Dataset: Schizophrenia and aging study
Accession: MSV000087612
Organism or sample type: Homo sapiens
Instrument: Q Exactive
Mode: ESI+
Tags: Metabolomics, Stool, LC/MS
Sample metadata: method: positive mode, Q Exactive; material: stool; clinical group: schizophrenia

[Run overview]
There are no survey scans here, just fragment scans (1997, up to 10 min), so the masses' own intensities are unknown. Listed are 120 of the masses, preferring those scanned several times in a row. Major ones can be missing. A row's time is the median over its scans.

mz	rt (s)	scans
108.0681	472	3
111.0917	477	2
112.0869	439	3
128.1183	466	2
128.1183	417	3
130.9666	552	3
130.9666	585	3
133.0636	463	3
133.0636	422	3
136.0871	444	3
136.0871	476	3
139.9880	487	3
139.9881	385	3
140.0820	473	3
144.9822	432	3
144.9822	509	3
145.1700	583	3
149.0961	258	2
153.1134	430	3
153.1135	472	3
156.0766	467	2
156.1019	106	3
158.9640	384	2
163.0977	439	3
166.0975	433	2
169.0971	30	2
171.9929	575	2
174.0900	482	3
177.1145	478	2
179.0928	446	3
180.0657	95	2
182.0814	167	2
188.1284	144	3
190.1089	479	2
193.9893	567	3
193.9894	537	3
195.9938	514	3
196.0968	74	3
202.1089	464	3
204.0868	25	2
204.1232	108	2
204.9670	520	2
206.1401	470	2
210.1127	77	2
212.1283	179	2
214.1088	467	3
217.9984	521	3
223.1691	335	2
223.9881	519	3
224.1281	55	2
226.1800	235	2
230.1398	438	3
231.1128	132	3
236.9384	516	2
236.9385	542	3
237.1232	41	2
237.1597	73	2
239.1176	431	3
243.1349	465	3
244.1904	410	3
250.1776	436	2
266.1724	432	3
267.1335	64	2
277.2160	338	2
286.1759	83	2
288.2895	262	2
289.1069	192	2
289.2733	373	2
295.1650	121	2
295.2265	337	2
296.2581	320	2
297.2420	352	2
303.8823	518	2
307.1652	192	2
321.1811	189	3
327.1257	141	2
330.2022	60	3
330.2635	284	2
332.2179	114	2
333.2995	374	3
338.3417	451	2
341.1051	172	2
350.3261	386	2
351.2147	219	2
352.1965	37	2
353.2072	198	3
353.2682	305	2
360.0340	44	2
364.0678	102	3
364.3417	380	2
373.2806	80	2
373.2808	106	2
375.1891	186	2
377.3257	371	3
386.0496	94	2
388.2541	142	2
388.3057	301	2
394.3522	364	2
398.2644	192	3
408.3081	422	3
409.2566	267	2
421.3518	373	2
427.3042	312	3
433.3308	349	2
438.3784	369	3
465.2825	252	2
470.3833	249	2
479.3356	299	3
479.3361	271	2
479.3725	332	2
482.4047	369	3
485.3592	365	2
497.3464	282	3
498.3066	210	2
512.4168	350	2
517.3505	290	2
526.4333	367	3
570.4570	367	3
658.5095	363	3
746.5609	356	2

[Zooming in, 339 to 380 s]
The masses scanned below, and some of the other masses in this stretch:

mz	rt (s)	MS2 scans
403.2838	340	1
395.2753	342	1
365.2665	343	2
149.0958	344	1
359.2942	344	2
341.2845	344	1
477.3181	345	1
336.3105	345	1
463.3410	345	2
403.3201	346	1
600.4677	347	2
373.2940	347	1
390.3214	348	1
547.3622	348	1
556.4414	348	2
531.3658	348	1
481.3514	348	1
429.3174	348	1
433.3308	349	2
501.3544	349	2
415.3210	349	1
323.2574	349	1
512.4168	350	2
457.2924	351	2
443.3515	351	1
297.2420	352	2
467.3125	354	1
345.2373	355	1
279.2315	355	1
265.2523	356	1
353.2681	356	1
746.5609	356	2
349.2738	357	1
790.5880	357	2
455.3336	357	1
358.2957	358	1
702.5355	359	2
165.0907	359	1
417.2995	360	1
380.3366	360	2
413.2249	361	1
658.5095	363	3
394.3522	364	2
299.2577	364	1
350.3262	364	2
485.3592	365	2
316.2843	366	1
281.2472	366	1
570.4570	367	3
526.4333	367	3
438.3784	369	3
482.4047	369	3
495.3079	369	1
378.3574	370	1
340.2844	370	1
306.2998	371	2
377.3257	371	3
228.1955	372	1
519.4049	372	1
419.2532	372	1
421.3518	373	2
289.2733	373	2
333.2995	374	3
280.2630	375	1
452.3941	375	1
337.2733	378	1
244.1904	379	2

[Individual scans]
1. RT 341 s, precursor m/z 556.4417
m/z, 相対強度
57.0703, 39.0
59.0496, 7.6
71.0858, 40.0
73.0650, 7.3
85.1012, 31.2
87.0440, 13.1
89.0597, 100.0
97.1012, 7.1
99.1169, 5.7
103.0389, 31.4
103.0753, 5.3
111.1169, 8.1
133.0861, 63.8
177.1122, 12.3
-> Likely Octaethylene glycol monododecyl ether, CCCCCCCCCCCCOCCOCCOCCOCCOCCOCCOCCOCCO or a close isomer (C28H58O9, [M+NH4]+). Estimated probability 0.72.

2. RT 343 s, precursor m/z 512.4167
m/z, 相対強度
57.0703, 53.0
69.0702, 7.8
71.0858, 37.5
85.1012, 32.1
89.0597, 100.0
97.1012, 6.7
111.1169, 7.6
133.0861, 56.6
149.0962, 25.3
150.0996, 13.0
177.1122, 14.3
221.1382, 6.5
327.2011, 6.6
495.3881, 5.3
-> Tentatively Dodecylheptaglycol, CCCCCCCCCCCCOCCOCCOCCOCCOCCOCCOCCO or a related isomer (C26H54O8, [M+NH4]+). Estimated probability 0.53.

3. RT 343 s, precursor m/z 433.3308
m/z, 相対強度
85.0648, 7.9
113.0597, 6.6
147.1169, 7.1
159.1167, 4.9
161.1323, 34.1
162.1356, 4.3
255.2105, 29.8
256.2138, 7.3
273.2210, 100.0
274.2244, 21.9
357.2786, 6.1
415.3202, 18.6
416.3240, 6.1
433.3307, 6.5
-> Mass differences fit H2O to 415.3202. Tentatively Barbourgenin, CC1C2C(CC3C4CCC5CC(O)CCC5(C)C4CCC32C)OC12CCC(CO)CO2 or a related isomer (C27H44O4, [M+H]+). Estimated probability 0.50.

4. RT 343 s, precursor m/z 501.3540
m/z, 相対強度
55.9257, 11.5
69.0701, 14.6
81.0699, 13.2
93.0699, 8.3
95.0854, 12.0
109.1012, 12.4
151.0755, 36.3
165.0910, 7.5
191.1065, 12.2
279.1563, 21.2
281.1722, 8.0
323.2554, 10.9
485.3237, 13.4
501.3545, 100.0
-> Best ion formula, uncertain: C29H50NaO5+. This ion alone may not settle the call. Estimated probability 0.58.

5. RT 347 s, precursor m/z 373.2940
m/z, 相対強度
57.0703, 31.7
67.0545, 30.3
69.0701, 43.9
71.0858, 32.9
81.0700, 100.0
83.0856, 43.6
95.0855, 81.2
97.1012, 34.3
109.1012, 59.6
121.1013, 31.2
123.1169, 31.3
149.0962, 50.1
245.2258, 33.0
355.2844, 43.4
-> Mass differences fit H2O to 355.2844. Tentatively the lipid MG 18:1;O (C21H40O5, [M+H]+). Estimated probability 0.55.

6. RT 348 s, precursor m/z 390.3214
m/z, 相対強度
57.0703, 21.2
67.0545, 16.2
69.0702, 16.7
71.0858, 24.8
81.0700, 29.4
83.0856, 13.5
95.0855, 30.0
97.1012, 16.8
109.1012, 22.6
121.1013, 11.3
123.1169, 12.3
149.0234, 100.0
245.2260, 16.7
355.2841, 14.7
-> Appears at about the same time as scan 5, and together they fit one molecule, C21H40O5, as [M+H]+ there and [M+NH4]+ here. That would make the ion C21H44NO5+.

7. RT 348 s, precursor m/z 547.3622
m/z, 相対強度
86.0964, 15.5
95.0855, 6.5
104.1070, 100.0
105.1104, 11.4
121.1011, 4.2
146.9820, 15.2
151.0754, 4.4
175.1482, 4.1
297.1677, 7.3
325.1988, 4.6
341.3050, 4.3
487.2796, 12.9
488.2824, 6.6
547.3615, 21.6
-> Fragments with one fitting formula: 104.1070 C5H14NO+, 95.0855 C7H11+, 86.0964 C5H12N+.

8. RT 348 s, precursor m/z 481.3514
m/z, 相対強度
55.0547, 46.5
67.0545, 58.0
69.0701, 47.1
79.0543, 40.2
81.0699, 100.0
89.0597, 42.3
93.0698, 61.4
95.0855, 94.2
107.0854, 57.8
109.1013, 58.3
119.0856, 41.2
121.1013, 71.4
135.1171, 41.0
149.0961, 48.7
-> Best ion formula, uncertain: C28H49O6+. Estimated probability 0.89.

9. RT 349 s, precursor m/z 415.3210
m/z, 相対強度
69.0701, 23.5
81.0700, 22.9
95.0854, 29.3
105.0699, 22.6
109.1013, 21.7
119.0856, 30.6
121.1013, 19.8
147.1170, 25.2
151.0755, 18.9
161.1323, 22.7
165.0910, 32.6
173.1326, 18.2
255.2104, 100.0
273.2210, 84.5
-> Comes out with scan 3, and together they fit one molecule, C27H44O4, as [M+H]+ there and [M+H-H2O]+ here. So this ion is probably C27H43O3+.

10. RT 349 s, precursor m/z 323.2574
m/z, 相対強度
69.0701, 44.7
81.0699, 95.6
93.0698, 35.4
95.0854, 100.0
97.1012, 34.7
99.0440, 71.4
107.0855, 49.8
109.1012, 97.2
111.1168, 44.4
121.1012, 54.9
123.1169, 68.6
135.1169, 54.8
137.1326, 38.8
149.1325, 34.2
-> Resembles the [M+H-H2O]+ spectrum of FA 20:3 (m/z 289.2526); the precursor differs by +H2O2. 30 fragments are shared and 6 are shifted. Ion formula C20H35O3+. Likely change: two hydroxyls across a double bond. Treat the relationship as a lead only.

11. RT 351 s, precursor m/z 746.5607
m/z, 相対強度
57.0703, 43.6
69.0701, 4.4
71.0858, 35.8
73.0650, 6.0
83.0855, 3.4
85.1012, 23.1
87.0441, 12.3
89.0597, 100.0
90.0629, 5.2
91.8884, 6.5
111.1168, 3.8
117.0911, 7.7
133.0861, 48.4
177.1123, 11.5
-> Likely formula C37H76O13 ([M+NH4]+, ion C37H80NO13+). Estimated probability 0.97.

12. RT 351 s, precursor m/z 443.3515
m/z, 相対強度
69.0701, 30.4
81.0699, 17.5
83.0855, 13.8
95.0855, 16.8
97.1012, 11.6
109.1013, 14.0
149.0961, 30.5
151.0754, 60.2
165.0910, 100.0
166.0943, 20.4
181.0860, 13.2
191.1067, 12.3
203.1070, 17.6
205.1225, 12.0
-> The ion is C29H47O3+. Estimated probability 1.00.

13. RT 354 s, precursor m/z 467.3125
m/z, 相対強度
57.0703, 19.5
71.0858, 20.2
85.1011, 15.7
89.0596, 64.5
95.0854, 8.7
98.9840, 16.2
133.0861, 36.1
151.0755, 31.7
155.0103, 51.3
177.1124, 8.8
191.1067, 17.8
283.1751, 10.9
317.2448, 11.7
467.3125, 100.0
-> Fragments with one fitting formula: 151.0755 C9H11O2+, 133.0861 C6H13O3+, 89.0596 C4H9O2+, 71.0858 C5H11+, 57.0703 C4H9+. Candidate ion formulas, none certain: C23H48O7P+ 0.59. If right, neutral C23H47O7P, [M+H]+.

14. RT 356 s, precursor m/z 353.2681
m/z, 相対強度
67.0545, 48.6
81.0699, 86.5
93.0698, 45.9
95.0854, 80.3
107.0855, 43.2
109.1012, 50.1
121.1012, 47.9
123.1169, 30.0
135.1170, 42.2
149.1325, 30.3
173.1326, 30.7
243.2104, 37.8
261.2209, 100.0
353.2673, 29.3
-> [M+H]+ of MG 18:3, C21H36O4. Estimated probability 0.93.

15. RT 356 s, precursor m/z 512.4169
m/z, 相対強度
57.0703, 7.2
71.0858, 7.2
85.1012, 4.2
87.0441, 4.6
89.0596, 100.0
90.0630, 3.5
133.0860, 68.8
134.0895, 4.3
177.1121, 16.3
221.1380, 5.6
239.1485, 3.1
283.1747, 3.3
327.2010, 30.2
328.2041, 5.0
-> Likely formula C26H54O8 ([M+NH4]+, ion C26H58NO8+). Estimated probability 0.94.

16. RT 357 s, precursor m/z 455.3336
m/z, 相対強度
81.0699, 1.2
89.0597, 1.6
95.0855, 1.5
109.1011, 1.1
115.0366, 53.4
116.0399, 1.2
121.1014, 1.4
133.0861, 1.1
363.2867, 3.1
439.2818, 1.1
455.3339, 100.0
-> Likely formula C24H48O6 ([M+Na]+, ion C24H48NaO6+). Estimated probability 0.97.

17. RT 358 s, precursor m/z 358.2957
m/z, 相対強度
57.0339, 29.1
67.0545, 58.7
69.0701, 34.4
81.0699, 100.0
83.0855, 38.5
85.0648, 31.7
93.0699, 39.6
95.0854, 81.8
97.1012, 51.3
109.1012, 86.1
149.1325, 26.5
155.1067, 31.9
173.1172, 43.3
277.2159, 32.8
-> The ion is C20H40NO4+. Estimated probability 0.99.

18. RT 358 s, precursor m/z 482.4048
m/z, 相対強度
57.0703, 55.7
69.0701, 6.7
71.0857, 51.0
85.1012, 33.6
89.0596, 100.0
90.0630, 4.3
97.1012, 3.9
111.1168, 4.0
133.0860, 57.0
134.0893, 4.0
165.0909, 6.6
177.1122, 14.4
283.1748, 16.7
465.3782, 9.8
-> Likely formula C25H52O7 ([M+NH4]+, ion C25H56NO7+). Estimated probability 0.99.

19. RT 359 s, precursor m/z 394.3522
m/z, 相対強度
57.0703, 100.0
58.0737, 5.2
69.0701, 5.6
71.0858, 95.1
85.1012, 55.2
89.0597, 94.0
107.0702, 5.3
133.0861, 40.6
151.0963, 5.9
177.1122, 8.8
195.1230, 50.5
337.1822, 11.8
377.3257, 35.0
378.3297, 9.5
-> Likely formula C21H44O5 ([M+NH4]+, ion C21H48NO5+). Estimated probability 0.98.

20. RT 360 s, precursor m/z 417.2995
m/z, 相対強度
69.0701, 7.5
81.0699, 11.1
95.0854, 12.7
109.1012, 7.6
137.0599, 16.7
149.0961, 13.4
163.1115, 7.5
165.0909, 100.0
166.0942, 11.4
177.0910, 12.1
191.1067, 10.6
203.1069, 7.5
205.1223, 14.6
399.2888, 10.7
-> The ion is C26H41O4+. Estimated probability 1.00. Likely class: Prenol lipids.

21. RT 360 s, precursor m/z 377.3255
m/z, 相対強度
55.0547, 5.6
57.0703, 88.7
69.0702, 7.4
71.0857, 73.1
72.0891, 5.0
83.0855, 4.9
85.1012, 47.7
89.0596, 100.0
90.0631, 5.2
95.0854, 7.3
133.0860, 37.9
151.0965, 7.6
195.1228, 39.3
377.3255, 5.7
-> The ion is C21H45O5+. Estimated probability 1.00. Likely class: Organooxygen compounds.

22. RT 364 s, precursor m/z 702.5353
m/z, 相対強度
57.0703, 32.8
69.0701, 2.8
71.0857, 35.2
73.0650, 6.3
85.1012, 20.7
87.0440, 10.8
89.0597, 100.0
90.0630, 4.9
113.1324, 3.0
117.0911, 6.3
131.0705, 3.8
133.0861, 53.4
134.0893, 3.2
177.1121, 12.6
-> Likely formula C35H72O12 ([M+NH4]+, ion C35H76NO12+). Estimated probability 0.96.

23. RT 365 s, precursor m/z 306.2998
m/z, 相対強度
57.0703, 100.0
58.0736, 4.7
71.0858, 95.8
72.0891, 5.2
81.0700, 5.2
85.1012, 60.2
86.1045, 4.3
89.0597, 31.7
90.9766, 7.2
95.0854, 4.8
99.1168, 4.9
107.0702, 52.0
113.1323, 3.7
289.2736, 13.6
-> Likely formula C17H36O3 ([M+NH4]+, ion C17H40NO3+). Estimated probability 0.97.
Ranked candidates for C17H36O3 [M+NH4]+: 2-(2-tridecoxyethoxy)ethanol, CCCCCCCCCCCCCOCCOCCO, p=0.16 | none of these, p=0.84

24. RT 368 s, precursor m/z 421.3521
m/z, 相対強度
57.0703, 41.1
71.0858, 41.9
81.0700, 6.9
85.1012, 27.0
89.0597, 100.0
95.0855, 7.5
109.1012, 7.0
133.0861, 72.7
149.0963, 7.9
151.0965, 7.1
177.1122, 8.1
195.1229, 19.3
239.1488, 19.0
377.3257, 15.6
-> Likely formula C23H48O6 ([M+H]+, ion C23H49O6+). Estimated probability 0.96.
Ranked candidates for C23H48O6 [M+H]+: 2-[2-[2-[2-(2-tridecoxyethoxy)ethoxy]ethoxy]ethoxy]ethanol, CCCCCCCCCCCCCOCCOCCOCCOCCOCCO, p=0.48 | none of these, p=0.52

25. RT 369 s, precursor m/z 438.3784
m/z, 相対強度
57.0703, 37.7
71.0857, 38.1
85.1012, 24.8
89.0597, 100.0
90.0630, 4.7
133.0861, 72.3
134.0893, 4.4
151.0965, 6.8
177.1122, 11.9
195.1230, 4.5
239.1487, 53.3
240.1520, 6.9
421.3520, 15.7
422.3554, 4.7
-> Elutes with scan 24, and the two masses fit one molecule, C23H48O6, as [M+H]+ there and [M+NH4]+ here. The ion is then C23H52NO6+.

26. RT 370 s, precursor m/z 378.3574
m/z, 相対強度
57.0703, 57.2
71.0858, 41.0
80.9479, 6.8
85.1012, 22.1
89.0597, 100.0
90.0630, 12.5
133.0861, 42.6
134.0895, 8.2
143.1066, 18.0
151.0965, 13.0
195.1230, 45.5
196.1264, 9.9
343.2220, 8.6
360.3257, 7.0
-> Likely formula C21H44O4 ([M+NH4]+, ion C21H48NO4+). Estimated probability 0.90.
Ranked candidates for C21H44O4 [M+NH4]+: 2-[2-(2-pentadecoxyethoxy)ethoxy]ethanol, CCCCCCCCCCCCCCCOCCOCCOCCO, p=0.51 | none of these, p=0.49

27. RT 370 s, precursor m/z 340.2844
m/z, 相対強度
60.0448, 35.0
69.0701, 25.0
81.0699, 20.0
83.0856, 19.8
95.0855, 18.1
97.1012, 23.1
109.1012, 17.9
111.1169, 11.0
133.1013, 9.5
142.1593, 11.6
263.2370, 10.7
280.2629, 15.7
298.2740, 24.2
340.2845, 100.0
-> The ion is C20H38NO3+. Estimated probability 1.00.

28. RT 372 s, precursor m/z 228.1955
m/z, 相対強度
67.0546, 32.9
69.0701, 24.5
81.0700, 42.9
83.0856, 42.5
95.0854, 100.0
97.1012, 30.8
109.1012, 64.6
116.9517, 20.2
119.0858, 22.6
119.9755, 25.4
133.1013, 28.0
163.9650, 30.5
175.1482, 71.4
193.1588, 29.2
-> The ion is C13H26NO2+. Estimated probability 1.00.

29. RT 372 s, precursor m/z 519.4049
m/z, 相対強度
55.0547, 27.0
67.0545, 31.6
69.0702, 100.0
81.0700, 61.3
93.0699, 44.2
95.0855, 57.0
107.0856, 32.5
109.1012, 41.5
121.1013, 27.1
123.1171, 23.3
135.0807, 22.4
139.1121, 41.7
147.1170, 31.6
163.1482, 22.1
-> Likely formula C32H54O5 ([M+H]+, ion C32H55O5+). Estimated probability 0.73.

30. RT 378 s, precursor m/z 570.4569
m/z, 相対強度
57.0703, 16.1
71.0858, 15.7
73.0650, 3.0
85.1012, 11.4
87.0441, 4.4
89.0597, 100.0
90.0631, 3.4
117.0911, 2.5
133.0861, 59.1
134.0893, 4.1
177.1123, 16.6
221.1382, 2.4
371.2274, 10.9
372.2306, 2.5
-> Likely formula C29H60O9 ([M+NH4]+, ion C29H64NO9+). Estimated probability 0.94. Likely class: Organooxygen compounds.
Ranked candidates for C29H60O9 [M+NH4]+: CCCCCCCCCCCC(C)OCCOCCOCCOCCOCCOCCOCCOCCO, p=0.26 | CCCCCCCCCCCCCOCCOCCOCCOCCOCCOCCOCCOCCO, p=0.14 | CCCCCCCCCCC(CC)OCCOCCOCCOCCOCCOCCOCCOCCO (in silico), p=0.04 | CCCCCCC(CCCCCC)OCCOCCOCCOCCOCCOCCOCCOCCO (in silico), p=0.03 | none of these, p=0.53

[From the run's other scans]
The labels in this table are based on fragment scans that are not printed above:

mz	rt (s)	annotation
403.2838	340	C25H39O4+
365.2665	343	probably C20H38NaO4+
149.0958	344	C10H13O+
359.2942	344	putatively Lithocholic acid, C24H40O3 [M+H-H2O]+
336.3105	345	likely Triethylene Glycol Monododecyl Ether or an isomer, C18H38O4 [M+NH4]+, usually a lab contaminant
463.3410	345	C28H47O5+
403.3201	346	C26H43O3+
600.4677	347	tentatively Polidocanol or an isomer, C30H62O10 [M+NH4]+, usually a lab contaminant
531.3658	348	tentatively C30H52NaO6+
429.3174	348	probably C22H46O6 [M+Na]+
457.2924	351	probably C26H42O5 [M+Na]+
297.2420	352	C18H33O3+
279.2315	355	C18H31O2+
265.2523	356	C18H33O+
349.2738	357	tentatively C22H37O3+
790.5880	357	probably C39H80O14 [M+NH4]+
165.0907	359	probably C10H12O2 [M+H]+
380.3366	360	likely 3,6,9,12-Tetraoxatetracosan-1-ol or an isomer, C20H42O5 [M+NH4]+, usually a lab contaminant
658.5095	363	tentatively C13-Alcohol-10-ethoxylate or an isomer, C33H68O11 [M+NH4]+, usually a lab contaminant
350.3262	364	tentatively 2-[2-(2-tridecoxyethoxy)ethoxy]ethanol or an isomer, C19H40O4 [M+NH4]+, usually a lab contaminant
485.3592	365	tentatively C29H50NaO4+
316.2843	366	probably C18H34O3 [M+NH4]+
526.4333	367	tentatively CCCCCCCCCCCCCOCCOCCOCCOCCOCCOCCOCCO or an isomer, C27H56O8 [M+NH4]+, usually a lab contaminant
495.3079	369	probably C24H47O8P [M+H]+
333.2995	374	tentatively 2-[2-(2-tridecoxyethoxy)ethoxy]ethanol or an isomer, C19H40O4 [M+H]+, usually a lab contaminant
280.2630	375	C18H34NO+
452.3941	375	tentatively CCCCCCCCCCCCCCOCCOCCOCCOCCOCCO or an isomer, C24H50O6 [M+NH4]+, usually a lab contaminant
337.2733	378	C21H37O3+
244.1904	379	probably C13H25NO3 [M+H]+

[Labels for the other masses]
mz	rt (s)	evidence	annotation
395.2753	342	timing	probably [M+Na]+ of the molecule that gives 373.2940 (tentatively MG 18:1;O)
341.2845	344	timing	probably [M+H-2H2O]+ of the molecule that gives 359.2942 (putatively Lithocholic acid)
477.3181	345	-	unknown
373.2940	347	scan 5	tentatively MG 18:1;O, C21H40O5 [M+H]+
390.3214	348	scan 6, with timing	probably [M+NH4]+ of the molecule that gives 373.2940 (tentatively MG 18:1;O)
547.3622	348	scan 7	unknown
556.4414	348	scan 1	likely Octaethylene glycol monododecyl ether or an isomer, C28H58O9 [M+NH4]+, usually a lab contaminant
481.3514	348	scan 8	tentatively C28H49O6+
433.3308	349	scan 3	tentatively Barbourgenin or an isomer, C27H44O4 [M+H]+
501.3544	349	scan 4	tentatively C29H50NaO5+
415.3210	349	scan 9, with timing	probably [M+H-H2O]+ of the molecule that gives 433.3308 (tentatively Barbourgenin or an isomer)
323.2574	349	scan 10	C20H35O3+
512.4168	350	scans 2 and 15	tentatively Dodecylheptaglycol or an isomer, C26H54O8 [M+NH4]+, usually a lab contaminant
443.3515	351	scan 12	C29H47O3+
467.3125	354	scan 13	unknown
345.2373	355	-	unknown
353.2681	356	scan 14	MG 18:3, C21H36O4 [M+H]+
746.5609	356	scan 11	probably C37H76O13 [M+NH4]+
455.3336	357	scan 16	probably C24H48O6 [M+Na]+
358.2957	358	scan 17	C20H40NO4+
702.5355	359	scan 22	probably C35H72O12 [M+NH4]+
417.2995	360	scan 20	C26H41O4+
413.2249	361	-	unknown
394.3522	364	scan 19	probably C21H44O5 [M+NH4]+, in a PEG-type series, so probably a contaminant
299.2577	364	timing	probably [M+H]+ of the molecule that gives 316.2843 (C18H34O3)
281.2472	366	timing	probably [M+H-H2O]+ of the molecule that gives 316.2843 (C18H34O3)
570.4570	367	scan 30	probably C29H60O9 [M+NH4]+
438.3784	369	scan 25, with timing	probably [M+NH4]+ of the molecule that gives 421.3518 (C23H48O6)
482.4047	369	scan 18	probably C25H52O7 [M+NH4]+, in a PEG-type series, so probably a contaminant
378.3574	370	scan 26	probably C21H44O4 [M+NH4]+
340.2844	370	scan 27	C20H38NO3+
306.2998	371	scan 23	probably C17H36O3 [M+NH4]+, in a PEG-type series, so probably a contaminant
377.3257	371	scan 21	C21H45O5+
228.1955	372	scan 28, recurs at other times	C13H26NO2+ (perhaps background, or a peak's tail)
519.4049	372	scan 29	probably C32H54O5 [M+H]+
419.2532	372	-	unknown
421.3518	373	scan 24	probably C23H48O6 [M+H]+
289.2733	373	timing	probably [M+H]+ of the molecule that gives 306.2998 (C17H36O3), in a PEG-type series, so probably a contaminant

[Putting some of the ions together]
- At 344 s, 2 masses probably come from one molecule, putatively Lithocholic acid (C24H40O3): 359.2942 [M+H-H2O]+ and 341.2845 [M+H-2H2O]+.
- At 347 s, 3 masses probably come from one molecule, tentatively MG 18:1;O (C21H40O5): 373.2940 [M+H]+, 395.2753 [M+Na]+ and 390.3214 [M+NH4]+.
- At 349 s, 2 masses probably come from one molecule, tentatively Barbourgenin or an isomer (C27H44O4): 433.3308 [M+H]+ and 415.3210 [M+H-H2O]+.
- At 366 s, 3 masses probably come from one molecule, C18H34O3: 316.2843 [M+NH4]+, 299.2577 [M+H]+ and 281.2472 [M+H-H2O]+.
- At 371 s, 2 masses probably come from one molecule, C17H36O3, in a PEG-type series, so probably a contaminant: 306.2998 [M+NH4]+ and 289.2733 [M+H]+.
- At 373 s, 2 masses probably come from one molecule, C23H48O6: 421.3518 [M+H]+ and 438.3784 [M+NH4]+.